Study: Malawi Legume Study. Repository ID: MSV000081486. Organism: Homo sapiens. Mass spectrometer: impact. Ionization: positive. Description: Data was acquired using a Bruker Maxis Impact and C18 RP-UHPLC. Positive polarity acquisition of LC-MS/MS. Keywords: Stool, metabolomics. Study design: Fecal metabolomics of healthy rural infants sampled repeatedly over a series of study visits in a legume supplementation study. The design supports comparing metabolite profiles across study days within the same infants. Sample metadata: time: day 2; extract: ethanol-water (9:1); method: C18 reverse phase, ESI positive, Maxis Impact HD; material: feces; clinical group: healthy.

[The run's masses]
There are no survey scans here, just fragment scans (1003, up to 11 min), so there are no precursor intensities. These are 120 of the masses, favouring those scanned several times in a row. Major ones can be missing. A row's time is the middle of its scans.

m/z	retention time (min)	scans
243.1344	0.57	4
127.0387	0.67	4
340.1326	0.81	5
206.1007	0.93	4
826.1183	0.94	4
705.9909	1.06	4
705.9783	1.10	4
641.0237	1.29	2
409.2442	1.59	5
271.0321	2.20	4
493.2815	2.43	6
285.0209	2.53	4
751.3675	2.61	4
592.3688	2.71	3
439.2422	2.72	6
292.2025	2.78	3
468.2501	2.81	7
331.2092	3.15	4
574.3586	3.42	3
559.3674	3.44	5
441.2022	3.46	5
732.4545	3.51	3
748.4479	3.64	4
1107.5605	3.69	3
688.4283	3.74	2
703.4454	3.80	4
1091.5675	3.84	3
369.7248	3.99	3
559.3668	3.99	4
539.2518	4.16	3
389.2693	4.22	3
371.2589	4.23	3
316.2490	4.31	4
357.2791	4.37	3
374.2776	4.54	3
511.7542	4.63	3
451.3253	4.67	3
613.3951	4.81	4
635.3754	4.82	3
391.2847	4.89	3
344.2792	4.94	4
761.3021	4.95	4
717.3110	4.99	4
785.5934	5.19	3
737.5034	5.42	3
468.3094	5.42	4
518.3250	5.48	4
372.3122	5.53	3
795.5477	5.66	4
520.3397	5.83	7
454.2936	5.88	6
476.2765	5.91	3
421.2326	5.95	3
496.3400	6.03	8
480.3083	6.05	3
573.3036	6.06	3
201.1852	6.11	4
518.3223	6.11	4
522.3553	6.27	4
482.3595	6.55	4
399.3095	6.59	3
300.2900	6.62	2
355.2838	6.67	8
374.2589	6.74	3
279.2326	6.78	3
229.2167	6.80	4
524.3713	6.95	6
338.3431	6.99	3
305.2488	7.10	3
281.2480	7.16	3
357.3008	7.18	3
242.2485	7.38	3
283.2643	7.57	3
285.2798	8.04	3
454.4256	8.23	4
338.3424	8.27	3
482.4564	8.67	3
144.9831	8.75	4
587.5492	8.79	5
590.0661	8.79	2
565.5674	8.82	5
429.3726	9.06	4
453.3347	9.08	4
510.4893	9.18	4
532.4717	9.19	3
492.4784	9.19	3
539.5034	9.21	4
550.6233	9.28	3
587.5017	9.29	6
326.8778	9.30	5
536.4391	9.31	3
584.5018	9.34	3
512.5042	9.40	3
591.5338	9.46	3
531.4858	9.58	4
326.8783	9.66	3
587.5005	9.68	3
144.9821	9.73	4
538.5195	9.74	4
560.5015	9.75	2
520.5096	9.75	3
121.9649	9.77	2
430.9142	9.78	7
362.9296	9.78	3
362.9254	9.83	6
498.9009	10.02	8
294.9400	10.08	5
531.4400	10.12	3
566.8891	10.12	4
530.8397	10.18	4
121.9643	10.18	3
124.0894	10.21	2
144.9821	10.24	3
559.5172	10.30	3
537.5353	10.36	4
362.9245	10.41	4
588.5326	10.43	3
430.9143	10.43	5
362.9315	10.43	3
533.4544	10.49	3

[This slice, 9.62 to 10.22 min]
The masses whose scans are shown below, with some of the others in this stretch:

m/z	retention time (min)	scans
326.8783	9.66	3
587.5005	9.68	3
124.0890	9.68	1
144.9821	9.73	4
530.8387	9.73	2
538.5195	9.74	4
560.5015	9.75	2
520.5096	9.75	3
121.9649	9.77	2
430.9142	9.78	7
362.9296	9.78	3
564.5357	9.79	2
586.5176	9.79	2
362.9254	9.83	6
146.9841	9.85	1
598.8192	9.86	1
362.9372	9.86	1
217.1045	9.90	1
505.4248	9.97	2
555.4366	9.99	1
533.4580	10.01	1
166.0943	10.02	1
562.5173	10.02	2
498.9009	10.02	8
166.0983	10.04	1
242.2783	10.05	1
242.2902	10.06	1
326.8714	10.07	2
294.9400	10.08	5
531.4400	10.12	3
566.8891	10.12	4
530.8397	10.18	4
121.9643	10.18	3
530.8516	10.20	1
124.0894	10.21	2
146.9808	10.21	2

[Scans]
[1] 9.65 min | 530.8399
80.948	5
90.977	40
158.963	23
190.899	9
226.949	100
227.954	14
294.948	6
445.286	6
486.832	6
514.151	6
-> Likely inorganic or metal-containing ion. A better scan would help confirm this.

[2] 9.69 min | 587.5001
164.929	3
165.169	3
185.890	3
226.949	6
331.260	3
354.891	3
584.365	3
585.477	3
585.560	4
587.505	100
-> Tentative composition C38H67O4+. A better scan would help confirm this.

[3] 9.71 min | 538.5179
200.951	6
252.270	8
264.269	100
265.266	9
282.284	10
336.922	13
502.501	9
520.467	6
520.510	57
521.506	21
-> Likely the lipid Cer 34:1;O2 (C34H67NO3, [M+H]+).
Peak formulas, by exact mass:
  520.510 = C34H66NO2+ (loss of H2O)
  502.501 = C34H64NO+ (loss of 2 H2O)
  264.269 = C18H34N+
  252.270 = C17H34N+

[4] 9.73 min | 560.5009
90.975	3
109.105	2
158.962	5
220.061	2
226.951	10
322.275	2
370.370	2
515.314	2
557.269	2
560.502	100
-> Appears at about the same time as scan 3, and the two masses fit one molecule, C34H67NO3, as [M+H]+ there and [M+Na]+ here. From this scan alone: Tentative composition C36H66NO3+. A better scan would help confirm this.

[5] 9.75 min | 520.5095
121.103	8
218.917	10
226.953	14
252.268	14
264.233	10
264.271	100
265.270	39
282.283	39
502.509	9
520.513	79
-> Elutes with scan 3, and the two masses fit one molecule, C34H67NO3, as [M+H]+ there and [M+H-H2O]+ here. So this ion is probably C34H66NO2+.

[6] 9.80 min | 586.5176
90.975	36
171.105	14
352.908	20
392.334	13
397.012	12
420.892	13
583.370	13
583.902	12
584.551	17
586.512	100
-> The ion is C36H69NNaO3+. This ion alone may not settle the call. Much of the strong signal is not assigned to this ion.

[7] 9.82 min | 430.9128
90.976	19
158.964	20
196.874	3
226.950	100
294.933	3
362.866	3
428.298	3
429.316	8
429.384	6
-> Likely salt cluster ion.

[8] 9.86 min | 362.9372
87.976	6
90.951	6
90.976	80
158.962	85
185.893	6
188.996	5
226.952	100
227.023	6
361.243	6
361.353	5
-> Likely inorganic or metal-containing ion.

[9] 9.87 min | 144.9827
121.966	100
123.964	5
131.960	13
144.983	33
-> Likely inorganic or metal-containing ion.

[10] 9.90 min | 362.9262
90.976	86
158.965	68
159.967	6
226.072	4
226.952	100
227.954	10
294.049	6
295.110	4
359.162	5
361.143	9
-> Likely salt cluster ion.

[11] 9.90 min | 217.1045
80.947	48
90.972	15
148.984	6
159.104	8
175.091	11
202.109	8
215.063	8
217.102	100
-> Likely inorganic or metal-containing ion. A better scan would help confirm this.

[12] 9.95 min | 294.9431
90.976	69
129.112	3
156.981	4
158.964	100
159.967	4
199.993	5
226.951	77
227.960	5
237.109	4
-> Likely salt cluster ion: C4O4F6Na3+.

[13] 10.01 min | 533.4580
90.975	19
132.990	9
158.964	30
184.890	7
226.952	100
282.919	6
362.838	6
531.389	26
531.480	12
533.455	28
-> Tentative composition C32H62NaO4+. This ion alone may not settle the call. Much of the strong signal is not assigned to this ion.

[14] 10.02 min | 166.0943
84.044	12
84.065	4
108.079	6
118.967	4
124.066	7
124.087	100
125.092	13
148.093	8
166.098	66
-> Tentative composition C10H13O2+. The selected precursor is its M+1 isotope peak.

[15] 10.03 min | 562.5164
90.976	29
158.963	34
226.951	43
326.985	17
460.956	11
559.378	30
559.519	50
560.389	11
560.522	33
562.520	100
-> The ion is C36H68NO3+. A better scan would help confirm this. Much of the strong signal is not assigned to this ion.

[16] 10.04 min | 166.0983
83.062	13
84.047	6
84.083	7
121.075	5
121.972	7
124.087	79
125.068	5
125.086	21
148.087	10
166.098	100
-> Ion C8H12N3O+, likely [M+H]+ of C8H11N3O; structure open. A better scan would help confirm this.
Peak formulas, by exact mass:
  166.098 = C8H12N3O+ precursor
  148.087 = C8H10N3+ (loss of H2O)
  124.087 = C6H10N3+ (loss of C2H2O)
Chance of each structure for C8H11N3O [M+H]+:
  N-(2,5-dimethylpyrimidin-4-yl)acetamide, CC(=O)Nc1nc(C)ncc1C (in silico) (6%)
  CC(=O)Nc1cnc(C)nc1C (in silico) (5%)
  1-(4,6-dimethyl-1,3,5-triazin-2-yl)propan-2-one, CC(=O)Cc1nc(C)nc(C)n1 (3%)
  something else (86%)

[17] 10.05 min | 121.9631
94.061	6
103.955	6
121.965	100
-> Likely inorganic or metal-containing ion. A better scan would help confirm this.

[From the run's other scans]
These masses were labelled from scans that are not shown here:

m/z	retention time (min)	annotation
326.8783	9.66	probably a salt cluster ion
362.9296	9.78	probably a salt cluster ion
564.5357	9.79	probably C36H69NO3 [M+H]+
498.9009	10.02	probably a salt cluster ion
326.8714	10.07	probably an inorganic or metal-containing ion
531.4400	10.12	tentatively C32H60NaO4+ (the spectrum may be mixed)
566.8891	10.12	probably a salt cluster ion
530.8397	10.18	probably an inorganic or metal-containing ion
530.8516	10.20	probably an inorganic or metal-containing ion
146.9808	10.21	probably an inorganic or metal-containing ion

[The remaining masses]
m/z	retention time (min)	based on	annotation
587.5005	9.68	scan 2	tentatively C38H67O4+
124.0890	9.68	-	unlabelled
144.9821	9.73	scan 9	probably an inorganic or metal-containing ion
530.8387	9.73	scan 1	probably an inorganic or metal-containing ion
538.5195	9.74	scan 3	likely Cer 34:1;O2, C34H67NO3 [M+H]+
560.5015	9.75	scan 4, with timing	tentatively C36H66NO3+, though it may just be [M+Na]+ of the molecule that gives 538.5195 (likely Cer 34:1;O2)
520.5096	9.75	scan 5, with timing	probably [M+H-H2O]+ of the molecule that gives 538.5195 (likely Cer 34:1;O2)
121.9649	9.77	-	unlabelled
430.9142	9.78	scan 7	probably a salt cluster ion
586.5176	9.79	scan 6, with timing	probably [M+Na]+ of the molecule that gives 564.5357 (C36H69NO3)
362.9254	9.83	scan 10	probably a salt cluster ion
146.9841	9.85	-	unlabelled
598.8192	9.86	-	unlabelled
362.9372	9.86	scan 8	probably an inorganic or metal-containing ion
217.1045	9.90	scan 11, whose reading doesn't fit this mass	unlabelled
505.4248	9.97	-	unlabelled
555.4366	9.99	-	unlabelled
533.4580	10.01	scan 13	tentatively C32H62NaO4+ (the spectrum may be mixed)
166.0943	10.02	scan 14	perhaps an isotope peak of C10H13O2+
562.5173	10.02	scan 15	probably C36H68NO3+ (the spectrum may be mixed)
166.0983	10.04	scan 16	probably C8H11N3O [M+H]+
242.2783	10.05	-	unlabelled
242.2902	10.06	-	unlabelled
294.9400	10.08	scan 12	probably a salt cluster ion
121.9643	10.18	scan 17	probably an inorganic or metal-containing ion
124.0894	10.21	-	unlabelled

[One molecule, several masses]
- At 9.74 min, 2 masses probably come from one molecule, likely Cer 34:1;O2 (C34H67NO3): 538.5195 [M+H]+ and 520.5096 [M+H-H2O]+.
- At 9.79 min, 2 masses probably come from one molecule, C36H69NO3: 564.5357 [M+H]+ and 586.5176 [M+Na]+.